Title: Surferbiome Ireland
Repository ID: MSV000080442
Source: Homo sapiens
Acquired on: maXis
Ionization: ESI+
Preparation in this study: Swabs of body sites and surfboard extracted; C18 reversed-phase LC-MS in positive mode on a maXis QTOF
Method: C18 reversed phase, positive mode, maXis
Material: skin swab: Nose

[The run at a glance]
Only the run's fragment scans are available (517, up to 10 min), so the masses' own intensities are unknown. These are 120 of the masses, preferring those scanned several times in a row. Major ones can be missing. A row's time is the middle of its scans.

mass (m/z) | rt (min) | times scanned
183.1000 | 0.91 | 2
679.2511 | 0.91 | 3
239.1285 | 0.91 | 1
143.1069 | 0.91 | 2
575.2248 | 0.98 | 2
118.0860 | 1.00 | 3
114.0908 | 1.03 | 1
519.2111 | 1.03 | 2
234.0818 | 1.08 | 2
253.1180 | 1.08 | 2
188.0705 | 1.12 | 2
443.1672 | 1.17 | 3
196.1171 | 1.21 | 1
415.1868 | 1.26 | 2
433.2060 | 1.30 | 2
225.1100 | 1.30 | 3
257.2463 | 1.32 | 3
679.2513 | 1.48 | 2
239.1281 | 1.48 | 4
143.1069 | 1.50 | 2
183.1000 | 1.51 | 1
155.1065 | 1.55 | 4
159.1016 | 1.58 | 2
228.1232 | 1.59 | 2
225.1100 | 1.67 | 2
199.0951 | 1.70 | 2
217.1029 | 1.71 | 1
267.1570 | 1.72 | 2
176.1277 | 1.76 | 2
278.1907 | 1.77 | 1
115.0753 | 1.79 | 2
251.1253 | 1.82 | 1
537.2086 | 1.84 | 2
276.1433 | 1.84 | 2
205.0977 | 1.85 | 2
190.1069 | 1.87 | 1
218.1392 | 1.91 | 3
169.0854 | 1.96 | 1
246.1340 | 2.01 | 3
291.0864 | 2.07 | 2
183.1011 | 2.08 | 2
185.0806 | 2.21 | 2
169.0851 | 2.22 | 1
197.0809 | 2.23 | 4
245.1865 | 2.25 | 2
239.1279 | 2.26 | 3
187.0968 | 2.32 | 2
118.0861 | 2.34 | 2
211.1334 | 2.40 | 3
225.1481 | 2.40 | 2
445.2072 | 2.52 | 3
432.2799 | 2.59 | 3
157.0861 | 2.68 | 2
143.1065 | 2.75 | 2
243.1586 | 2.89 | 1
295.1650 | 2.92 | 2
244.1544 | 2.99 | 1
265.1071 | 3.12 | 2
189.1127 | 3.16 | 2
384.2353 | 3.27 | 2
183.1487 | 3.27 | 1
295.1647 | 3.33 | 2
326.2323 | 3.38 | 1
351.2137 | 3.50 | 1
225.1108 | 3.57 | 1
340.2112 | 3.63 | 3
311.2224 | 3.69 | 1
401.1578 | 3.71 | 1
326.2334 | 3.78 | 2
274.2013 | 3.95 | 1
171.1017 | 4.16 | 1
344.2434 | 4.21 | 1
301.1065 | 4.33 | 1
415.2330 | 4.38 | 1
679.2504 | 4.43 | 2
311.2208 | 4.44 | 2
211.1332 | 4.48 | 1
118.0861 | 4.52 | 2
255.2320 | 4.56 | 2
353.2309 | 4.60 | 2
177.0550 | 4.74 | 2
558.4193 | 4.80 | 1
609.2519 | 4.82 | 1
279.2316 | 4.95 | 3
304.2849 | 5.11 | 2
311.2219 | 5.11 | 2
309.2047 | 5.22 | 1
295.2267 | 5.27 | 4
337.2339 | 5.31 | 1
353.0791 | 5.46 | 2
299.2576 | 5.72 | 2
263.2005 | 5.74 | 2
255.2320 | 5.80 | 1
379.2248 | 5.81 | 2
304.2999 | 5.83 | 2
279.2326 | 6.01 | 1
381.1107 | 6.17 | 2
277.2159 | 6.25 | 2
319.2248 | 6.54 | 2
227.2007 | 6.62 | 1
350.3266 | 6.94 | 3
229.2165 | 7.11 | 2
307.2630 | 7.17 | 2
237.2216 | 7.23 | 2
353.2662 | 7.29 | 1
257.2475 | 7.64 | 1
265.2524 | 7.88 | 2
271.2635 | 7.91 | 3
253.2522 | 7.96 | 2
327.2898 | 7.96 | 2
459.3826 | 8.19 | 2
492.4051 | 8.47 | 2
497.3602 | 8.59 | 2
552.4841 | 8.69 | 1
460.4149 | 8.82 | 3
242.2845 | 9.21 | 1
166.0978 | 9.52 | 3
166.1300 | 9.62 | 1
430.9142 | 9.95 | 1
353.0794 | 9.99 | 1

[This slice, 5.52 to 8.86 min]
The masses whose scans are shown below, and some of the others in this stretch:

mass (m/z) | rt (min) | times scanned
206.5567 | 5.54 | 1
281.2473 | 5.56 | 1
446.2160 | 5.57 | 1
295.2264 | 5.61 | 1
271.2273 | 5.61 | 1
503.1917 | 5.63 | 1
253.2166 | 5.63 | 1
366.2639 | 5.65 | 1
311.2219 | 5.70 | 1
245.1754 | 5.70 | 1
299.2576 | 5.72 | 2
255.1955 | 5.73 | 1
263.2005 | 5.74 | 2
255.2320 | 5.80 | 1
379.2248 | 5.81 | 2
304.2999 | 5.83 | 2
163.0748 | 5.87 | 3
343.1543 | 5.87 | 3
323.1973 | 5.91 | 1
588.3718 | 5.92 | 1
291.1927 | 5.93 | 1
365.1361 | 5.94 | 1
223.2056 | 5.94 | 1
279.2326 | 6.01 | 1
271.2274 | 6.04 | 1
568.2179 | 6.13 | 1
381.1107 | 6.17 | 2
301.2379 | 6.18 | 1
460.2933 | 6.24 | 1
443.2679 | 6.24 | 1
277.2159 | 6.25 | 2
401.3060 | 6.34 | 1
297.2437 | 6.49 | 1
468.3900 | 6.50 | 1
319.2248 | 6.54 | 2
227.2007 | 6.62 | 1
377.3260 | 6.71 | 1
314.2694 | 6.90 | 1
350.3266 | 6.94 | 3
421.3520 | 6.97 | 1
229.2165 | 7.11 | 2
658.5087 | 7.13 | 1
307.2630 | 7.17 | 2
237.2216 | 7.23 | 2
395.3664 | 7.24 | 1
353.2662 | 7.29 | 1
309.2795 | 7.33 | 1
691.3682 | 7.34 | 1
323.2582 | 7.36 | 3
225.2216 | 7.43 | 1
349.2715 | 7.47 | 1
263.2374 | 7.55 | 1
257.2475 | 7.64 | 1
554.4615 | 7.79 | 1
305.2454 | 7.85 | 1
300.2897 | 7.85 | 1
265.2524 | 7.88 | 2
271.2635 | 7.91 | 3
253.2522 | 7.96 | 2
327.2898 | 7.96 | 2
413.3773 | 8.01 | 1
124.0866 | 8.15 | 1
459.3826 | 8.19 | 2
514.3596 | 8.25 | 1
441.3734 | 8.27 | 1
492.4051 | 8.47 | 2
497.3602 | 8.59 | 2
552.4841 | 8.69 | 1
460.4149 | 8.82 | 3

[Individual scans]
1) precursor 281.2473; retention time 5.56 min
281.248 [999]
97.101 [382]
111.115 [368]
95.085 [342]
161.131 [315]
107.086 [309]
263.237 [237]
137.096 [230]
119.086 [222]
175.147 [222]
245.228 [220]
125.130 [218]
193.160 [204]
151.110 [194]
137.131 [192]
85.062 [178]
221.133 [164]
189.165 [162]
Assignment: Ion formula C18H33O2+; adduct and structure open. Some main peaks are unassigned, so the spectrum may be mixed.

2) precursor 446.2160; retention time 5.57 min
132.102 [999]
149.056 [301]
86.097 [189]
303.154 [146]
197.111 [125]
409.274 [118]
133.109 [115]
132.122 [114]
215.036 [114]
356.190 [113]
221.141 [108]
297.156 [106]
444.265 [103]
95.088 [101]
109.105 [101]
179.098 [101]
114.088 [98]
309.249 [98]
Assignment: Tentative composition C24H32NO7+. A better scan would help confirm this. (p = 0.73).
Assigned peaks: 86.097 C5H12N+ | 132.102 C6H14NO2+ | 297.156 C15H23NO5+•

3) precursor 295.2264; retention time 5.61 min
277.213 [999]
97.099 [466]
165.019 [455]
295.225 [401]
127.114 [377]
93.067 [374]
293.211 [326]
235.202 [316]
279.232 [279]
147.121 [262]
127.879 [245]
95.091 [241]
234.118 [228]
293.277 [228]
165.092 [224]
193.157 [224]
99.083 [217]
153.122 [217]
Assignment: Tentative composition C18H31O3+. Some main peaks are unassigned, so the spectrum may be mixed.

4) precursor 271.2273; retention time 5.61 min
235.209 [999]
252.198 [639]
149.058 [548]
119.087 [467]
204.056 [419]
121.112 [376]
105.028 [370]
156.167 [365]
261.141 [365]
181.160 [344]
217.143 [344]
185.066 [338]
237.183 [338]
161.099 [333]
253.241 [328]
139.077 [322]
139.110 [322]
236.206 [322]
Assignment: Tentative composition C16H31O3+. A better scan would help confirm this. Some main peaks are unassigned, so the spectrum may be mixed.

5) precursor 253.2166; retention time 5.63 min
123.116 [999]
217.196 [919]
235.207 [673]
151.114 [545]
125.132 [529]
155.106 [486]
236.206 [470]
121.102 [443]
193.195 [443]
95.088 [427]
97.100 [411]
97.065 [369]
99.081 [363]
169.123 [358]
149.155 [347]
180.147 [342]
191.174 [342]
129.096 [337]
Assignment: Ion formula C16H29O2+; adduct and structure open.

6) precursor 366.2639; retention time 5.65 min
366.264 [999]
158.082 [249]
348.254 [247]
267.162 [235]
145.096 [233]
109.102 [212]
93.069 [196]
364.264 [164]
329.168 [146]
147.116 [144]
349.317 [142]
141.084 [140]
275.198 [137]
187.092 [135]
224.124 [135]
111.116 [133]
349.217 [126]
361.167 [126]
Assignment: Ion formula C21H36NO4+; adduct and structure open.

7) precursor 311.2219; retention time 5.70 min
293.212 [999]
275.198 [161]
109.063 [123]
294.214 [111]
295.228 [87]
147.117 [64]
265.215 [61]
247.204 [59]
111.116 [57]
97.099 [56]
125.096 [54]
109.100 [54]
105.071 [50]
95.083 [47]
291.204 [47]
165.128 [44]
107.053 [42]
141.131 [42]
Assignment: Ion formula C18H31O4+; adduct and structure open. A better scan would help confirm this. (p = 0.93).
Assigned peaks: 125.096 C8H13O+ (loss of C10H18O3) | 147.117 C11H15+ (loss of C7H16O4) | 165.128 C11H17O+ (loss of C7H14O3) | 265.215 C17H29O2+ (loss of CH2O2) | 293.212 C18H29O3+ (loss of H2O)

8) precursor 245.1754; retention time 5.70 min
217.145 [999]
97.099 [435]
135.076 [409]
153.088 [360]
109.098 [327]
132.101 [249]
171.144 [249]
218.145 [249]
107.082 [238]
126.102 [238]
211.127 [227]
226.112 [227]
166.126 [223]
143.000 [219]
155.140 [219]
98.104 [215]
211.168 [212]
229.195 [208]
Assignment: Ion formula C13H25O4+; adduct and structure open. Some main peaks are unassigned, so the spectrum may be mixed.

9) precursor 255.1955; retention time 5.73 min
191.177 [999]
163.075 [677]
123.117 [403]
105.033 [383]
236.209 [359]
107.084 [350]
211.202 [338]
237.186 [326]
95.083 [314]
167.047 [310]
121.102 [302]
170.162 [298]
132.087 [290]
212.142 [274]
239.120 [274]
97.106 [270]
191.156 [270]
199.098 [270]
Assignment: Ion formula C15H27O3+; adduct and structure open. Some main peaks are unassigned, so the spectrum may be mixed.

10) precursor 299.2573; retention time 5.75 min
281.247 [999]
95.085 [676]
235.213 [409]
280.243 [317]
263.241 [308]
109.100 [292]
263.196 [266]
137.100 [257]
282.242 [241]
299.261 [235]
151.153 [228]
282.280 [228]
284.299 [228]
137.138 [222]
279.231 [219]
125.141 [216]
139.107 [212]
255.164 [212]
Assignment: Tentative composition C18H35O3+. Some main peaks are unassigned, so the spectrum may be mixed.

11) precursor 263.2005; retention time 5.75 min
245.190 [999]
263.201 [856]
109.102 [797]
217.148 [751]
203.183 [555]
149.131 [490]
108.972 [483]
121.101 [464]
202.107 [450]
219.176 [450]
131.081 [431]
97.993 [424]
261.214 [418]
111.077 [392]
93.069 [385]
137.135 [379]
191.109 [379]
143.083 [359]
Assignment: Ion formula C17H27O2+; adduct and structure open. Some main peaks are unassigned, so the spectrum may be mixed.

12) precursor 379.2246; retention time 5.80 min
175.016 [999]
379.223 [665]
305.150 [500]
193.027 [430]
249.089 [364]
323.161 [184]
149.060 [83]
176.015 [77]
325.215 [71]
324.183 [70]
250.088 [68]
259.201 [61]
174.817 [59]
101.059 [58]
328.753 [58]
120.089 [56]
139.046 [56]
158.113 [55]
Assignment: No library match. No confident formula. Neutral losses: C4H8 to 323.161.

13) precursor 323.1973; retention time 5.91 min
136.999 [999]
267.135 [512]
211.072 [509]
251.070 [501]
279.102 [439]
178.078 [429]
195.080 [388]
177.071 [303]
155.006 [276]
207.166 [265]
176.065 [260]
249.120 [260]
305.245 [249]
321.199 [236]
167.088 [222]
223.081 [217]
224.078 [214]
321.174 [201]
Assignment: Tentative composition C15H32O5P+. A better scan would help confirm this. Some main peaks are unassigned, so the spectrum may be mixed.

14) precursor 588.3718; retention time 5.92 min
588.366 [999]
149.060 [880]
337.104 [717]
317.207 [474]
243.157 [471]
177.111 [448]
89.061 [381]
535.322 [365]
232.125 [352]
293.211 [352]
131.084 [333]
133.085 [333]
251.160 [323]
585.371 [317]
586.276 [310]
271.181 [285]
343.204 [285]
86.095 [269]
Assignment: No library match. No confident formula. Fragments with one fitting formula: 89.061 C4H9O2+. Often a marker: 89.061 (polyethylene glycol unit); isomers are possible.

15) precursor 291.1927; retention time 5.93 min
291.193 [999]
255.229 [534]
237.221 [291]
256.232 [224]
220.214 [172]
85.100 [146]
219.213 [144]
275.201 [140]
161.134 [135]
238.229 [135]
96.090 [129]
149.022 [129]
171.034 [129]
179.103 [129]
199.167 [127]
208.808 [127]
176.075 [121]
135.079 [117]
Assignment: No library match. No confident formula. Fragments with one fitting formula: 85.100 C6H13+.

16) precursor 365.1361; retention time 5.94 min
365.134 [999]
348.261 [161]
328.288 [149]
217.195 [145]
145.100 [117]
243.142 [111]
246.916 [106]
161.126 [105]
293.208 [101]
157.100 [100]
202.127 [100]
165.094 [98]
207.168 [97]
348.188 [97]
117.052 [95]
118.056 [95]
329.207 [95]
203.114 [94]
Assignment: Tentative composition C20H22NaO5+.

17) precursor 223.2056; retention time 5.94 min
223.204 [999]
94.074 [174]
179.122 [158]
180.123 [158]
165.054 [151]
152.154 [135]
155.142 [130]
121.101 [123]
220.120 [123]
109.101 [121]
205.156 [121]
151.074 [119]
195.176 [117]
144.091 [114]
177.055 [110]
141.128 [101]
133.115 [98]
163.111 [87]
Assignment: C15H27O+; most likely C15H26O as [M+H]+. No structure assigned.

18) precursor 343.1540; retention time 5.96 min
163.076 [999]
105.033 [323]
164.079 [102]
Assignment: Tentatively Di(propylene glycol) dibenzoate, CC(COCC(C)OC(=O)c1ccccc1)OC(=O)c1ccccc1 (C20H22O5, [M+H]+). (p = 0.61). Likely class: Benzene and substituted derivatives.
Assigned peaks: 105.033 C7H5O+ | 163.076 C10H11O2+ (loss of C10H12O3)
Candidates for C20H22O5 [M+H]+, with the chance of each: Di(propylene glycol) dibenzoate, CC(COCC(C)OC(=O)c1ccccc1)OC(=O)c1ccccc1: 0.61 | 2-(2-benzoyloxypropoxy)propyl benzoate, CC(COC(=O)c1ccccc1)OCC(C)OC(=O)c1ccccc1: 0.11 | 3-(3-benzoyloxypropoxy)propyl benzoate, O=C(OCCCOCCCOC(=O)c1ccccc1)c1ccccc1: 0.10 | 2-(1-benzoyloxypropan-2-yloxy)propyl benzoate, CC(COC(=O)c1ccccc1)OC(C)COC(=O)c1ccccc1: 0.09 | not listed: 0.09

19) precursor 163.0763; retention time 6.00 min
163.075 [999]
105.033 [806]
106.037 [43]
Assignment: Ion formula C10H11O2+; adduct and structure open. A better scan would help confirm this. (p = 0.96).
Assigned peaks: 105.033 C7H5O+ (loss of C3H6O) | 163.075 precursor
Candidates for C10H10O2 [M+H]+, with the chance of each: Benzoylacetone, CC(=O)CC(=O)c1ccccc1: 0.44 | Allyl benzoate, C=CCOC(=O)c1ccccc1: 0.09 | not listed: 0.47

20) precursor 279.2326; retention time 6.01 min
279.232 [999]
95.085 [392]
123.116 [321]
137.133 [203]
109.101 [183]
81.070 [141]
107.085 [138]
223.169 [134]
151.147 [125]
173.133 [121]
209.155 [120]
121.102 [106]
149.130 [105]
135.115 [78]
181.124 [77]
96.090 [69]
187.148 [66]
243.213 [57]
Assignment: Ion formula C18H31O2+; adduct and structure open. (p = 1.00). Likely class: Fatty Acyls.
Assigned peaks: 81.070 C6H9+ (loss of C12H22O2) | 95.085 C7H11+ (loss of C11H20O2) | 107.085 C8H11+ (loss of C10H20O2) | 109.101 C8H13+ (loss of C10H18O2) | 121.102 C9H13+ (loss of C9H18O2) | 123.116 C9H15+ (loss of C9H16O2) | 137.133 C10H17+ (loss of C8H14O2) | 151.147 C11H19+ (loss of C7H12O2) | 209.155 C13H21O2+ (loss of C5H10) | 223.169 C14H23O2+ (loss of C4H8) | 279.232 precursor

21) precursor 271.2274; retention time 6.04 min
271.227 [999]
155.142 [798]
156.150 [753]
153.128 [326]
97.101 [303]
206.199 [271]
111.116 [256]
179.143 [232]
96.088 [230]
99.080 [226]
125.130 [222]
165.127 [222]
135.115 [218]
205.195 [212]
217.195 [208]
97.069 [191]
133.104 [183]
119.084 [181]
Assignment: Ion formula C16H31O3+; adduct and structure open.

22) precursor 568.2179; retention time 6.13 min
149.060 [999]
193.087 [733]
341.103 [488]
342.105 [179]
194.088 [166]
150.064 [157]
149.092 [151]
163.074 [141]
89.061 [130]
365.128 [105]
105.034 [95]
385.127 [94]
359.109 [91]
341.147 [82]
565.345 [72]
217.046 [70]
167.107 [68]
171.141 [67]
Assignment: C30H34NO10+; most likely C30H30O10 as [M+NH4]+. No structure assigned. (p = 0.92). Likely class: Benzene and substituted derivatives. A better scan would help confirm this.
Assigned peaks: 89.061 C4H9O2+ | 105.034 C7H5O+ | 149.060 C9H9O2+ | 167.107 C10H15O2+ | 193.087 C11H13O3+ | 341.103 C19H17O6+ | 365.128 C21H19NO5+• | 385.127 C21H21O7+ (loss of C9H13NO3)
Candidates for C30H30O10 [M+NH4]+, with the chance of each: O=C(OCCOCCOC(=O)c1ccccc1C(=O)OCCOCCOC(=O)c1ccccc1)c1ccccc1 (in silico): 0.14 | O=C(OCCOCCOC(=O)c1ccc(C(=O)OCCOCCOC(=O)c2ccccc2)cc1)c1ccccc1 (in silico): 0.05 | not listed: 0.81

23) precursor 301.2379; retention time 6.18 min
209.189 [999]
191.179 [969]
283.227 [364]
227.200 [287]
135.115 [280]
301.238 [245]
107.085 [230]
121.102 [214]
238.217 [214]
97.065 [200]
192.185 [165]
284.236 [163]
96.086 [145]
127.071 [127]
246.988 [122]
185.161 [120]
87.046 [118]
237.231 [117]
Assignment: Tentatively the lipid MG 14:1 (C17H32O4, [M+H]+). (p = 0.57).
Assigned peaks: 97.065 C6H9O+ | 107.085 C8H11+ | 121.102 C9H13+ | 191.179 C14H23+ | 209.189 C14H25O+ (loss of C3H8O3) | 227.200 C14H27O2+ (loss of C3H6O2) | 283.227 C17H31O3+ (loss of H2O) | 301.238 precursor

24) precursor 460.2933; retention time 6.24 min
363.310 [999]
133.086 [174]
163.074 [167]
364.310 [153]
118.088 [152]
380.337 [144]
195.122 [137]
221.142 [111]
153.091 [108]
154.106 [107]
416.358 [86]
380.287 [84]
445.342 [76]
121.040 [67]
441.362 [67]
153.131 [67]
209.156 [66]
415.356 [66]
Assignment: Tentatively CCCCCCCCCCCCOCCOCCOCCOCCOS(=O)(=O)O or a related isomer (C20H42O8S, [M+NH4]+). (p = 0.53). Likely class: Organic sulfuric acids and derivatives. A better scan would help confirm this.
Assigned peaks: 133.086 C6H13O3+ | 153.091 C9H13O2+ | 163.074 C10H11O2+ | 195.122 C8H19O5+ | 221.142 C13H19NO2+• | 363.310 C20H43O5+ (loss of H3NO3S)

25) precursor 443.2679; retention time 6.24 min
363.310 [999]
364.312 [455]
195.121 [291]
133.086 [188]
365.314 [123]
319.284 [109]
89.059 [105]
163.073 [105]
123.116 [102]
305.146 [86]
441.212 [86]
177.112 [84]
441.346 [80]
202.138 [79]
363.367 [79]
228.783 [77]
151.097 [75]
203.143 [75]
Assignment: Appears at about the same time as scan 24, and together they fit one molecule, C20H42O8S, as [M+NH4]+ there and [M+H]+ here. Tentatively CCCCCCCCCCCCOCCOCCOCCOCCOS(=O)(=O)O or a related isomer (C20H42O8S, [M+H]+). (p = 0.61).
Assigned peaks: 89.059 C4H9O2+ | 133.086 C6H13O3+ | 151.097 C6H15O4+ | 177.112 C8H17O4+ | 195.121 C12H19S+ | 203.143 C14H19O+ | 319.284 C18H39O4+ (loss of C2H4O4S) | 363.310 C20H43O5+ (loss of SO3)

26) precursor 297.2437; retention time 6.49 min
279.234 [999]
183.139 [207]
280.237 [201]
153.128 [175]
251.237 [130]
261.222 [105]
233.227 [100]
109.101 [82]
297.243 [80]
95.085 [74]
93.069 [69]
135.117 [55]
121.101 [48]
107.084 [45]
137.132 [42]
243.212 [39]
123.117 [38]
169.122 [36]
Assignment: C18H33O3+; most likely C18H32O3 as [M+H]+. No structure assigned.

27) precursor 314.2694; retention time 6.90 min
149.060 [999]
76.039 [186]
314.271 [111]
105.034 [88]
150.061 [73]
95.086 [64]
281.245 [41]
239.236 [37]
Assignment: C18H36NO3+; most likely C18H35NO3 as [M+H]+. No structure assigned.

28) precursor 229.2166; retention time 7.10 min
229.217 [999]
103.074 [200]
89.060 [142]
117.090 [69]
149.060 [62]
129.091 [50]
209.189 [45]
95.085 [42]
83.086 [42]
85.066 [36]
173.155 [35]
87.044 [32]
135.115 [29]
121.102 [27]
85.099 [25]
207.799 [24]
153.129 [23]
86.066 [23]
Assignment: Ion formula C14H29O2+; adduct and structure open. (p = 1.00).
Assigned peaks: 83.086 C6H11+ (loss of C8H18O2) | 85.066 C5H9O+ (loss of C9H20O) | 87.044 C4H7O2+ (loss of C10H22) | 95.085 C7H11+ | 103.074 C5H11O2+ (loss of C9H18) | 117.090 C6H13O2+ (loss of C8H16) | 121.102 C9H13+ | 129.091 C7H13O2+ (loss of C7H16) | 173.155 C10H21O2+ (loss of C4H8) | 229.217 precursor
Candidates for C14H28O2 [M+H]+, with the chance of each: Ethyl dodecanoate, CCCCCCCCCCCC(=O)OCC: 0.23 | Methyl tridecanoate, CCCCCCCCCCCCC(=O)OC: 0.15 | Dodecyl acetate, CCCCCCCCCCCCOC(C)=O: 0.08 | not listed: 0.54

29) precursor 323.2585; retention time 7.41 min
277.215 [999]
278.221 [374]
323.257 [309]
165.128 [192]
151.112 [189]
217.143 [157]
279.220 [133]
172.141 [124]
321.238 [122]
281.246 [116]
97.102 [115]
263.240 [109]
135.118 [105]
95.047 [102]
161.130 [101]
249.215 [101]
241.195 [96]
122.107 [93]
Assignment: Ion formula C20H35O3+; adduct and structure open. (p = 0.99). Likely class: Fatty Acyls.
Assigned peaks: 97.102 C7H13+ | 135.118 C10H15+ (loss of C10H20O3) | 151.112 C10H15O+ (loss of C10H20O2) | 165.128 C11H17O+ (loss of C9H18O2) | 241.195 C18H25+ | 277.215 C18H29O2+ (loss of C2H6O) | 323.257 precursor

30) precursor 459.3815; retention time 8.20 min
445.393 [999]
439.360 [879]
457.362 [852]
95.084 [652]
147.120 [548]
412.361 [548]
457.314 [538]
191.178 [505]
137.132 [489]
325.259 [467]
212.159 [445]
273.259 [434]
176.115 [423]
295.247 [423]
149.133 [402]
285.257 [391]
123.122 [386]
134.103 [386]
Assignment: Ion formula C30H51O3+; adduct and structure open. A better scan would help confirm this. Some main peaks are unassigned, so the spectrum may be mixed.

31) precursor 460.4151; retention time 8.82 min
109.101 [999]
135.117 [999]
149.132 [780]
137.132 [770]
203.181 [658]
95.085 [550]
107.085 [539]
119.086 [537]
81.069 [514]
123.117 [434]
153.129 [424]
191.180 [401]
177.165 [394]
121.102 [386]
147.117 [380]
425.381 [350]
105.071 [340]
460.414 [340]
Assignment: C30H54NO2+; most likely C30H50O2 as [M+NH4]+. No structure assigned. (p = 0.93). Likely class: Prenol lipids.
Assigned peaks: 95.085 C7H11+ | 107.085 C8H11+ | 109.101 C8H13+ | 119.086 C9H11+ | 121.102 C9H13+ | 123.117 C9H15+ | 135.117 C10H15+ | 137.132 C10H17+ | 147.117 C11H15+ | 149.132 C11H17+ | 177.165 C13H21+ | 191.180 C14H23+ | 460.414 precursor
Candidates for C30H50O2 [M+NH4]+, with the chance of each: diepoxysqualene, CC(=CCCC=C(C)CCC=C(C)CCC1OC1(C)C)CCC=C(C)CCC1OC1(C)C: 0.10 | not listed: 0.90

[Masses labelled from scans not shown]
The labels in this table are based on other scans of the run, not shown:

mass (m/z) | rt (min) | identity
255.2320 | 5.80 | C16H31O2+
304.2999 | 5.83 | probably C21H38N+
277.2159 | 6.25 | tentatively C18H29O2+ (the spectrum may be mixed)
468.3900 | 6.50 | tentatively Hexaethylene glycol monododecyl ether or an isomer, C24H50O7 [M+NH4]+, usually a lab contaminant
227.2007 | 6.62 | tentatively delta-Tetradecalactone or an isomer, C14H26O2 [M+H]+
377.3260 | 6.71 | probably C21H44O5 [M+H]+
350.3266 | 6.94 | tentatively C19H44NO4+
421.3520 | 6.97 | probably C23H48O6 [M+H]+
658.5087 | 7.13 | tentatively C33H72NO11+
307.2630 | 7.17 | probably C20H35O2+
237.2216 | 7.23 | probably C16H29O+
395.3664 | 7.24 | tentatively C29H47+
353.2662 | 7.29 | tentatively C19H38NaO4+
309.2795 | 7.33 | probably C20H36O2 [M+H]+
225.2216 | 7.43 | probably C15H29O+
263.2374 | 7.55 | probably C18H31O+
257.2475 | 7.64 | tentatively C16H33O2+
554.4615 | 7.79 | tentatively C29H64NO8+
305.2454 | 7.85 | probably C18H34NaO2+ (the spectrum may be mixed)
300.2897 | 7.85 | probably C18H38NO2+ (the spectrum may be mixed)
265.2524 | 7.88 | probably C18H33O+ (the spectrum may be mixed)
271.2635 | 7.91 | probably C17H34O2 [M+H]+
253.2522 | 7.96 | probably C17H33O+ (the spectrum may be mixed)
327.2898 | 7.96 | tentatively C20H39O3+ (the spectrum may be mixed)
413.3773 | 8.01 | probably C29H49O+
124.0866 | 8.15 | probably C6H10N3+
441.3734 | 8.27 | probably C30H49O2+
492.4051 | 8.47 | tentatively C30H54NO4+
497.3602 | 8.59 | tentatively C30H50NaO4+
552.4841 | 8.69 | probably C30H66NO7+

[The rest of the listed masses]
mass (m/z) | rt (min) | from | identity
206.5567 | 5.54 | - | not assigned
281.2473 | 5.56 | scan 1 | probably C18H33O2+ (the spectrum may be mixed)
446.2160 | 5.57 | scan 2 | tentatively C24H32NO7+
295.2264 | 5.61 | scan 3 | tentatively C18H31O3+ (the spectrum may be mixed)
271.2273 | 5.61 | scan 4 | tentatively C16H31O3+ (the spectrum may be mixed)
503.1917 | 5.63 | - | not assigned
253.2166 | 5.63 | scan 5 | probably C16H29O2+
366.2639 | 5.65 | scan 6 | probably C21H36NO4+
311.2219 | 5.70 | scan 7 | probably C18H31O4+
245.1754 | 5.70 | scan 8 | probably C13H25O4+ (the spectrum may be mixed)
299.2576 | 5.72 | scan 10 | tentatively C18H35O3+ (the spectrum may be mixed)
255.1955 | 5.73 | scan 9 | probably C15H27O3+ (the spectrum may be mixed)
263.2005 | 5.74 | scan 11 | probably C17H27O2+ (the spectrum may be mixed)
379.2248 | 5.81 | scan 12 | not assigned
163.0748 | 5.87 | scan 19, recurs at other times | probably C10H11O2+ (perhaps background, or a peak's tail)
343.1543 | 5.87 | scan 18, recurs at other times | tentatively Di(propylene glycol) dibenzoate, C20H22O5 [M+H]+, usually a lab contaminant (perhaps background, or a peak's tail)
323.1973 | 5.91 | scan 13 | tentatively C15H32O5P+ (the spectrum may be mixed)
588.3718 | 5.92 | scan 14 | not assigned
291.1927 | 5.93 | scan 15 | not assigned
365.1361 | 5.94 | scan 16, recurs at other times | tentatively C20H22NaO5+ (perhaps background, or a peak's tail)
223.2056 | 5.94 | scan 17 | probably C15H26O [M+H]+
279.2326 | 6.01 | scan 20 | C18H31O2+
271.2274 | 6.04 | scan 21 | probably C16H31O3+
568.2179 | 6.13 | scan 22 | probably C30H30O10 [M+NH4]+
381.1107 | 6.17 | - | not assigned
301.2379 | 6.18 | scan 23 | tentatively MG 14:1, C17H32O4 [M+H]+
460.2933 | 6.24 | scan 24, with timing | probably [M+NH4]+ of the molecule that gives 443.2679 (tentatively CCCCCCCCCCCCOCCOCCOCCOCCOS(=O)(=O)O or an isomer), usually a lab contaminant
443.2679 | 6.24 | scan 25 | tentatively CCCCCCCCCCCCOCCOCCOCCOCCOS(=O)(=O)O or an isomer, C20H42O8S [M+H]+, usually a lab contaminant
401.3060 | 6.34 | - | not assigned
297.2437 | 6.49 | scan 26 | probably C18H32O3 [M+H]+
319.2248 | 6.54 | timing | probably [M+Na]+ of the molecule that gives 297.2437 (C18H32O3)
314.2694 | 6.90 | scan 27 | probably C18H35NO3 [M+H]+
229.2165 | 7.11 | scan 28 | C14H29O2+
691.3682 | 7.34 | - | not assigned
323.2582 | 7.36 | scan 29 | C20H35O3+
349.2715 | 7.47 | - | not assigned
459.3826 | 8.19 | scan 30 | probably C30H51O3+ (the spectrum may be mixed)
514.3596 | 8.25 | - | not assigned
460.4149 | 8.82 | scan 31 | probably C30H50O2 [M+NH4]+

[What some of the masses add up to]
- At 6.24 min, 2 masses probably come from one molecule, tentatively CCCCCCCCCCCCOCCOCCOCCOCCOS(=O)(=O)O or an isomer (C20H42O8S), usually a lab contaminant: 443.2679 [M+H]+ and 460.2933 [M+NH4]+.
- At 6.49 min, 2 masses probably come from one molecule, C18H32O3: 297.2437 [M+H]+ and 319.2248 [M+Na]+.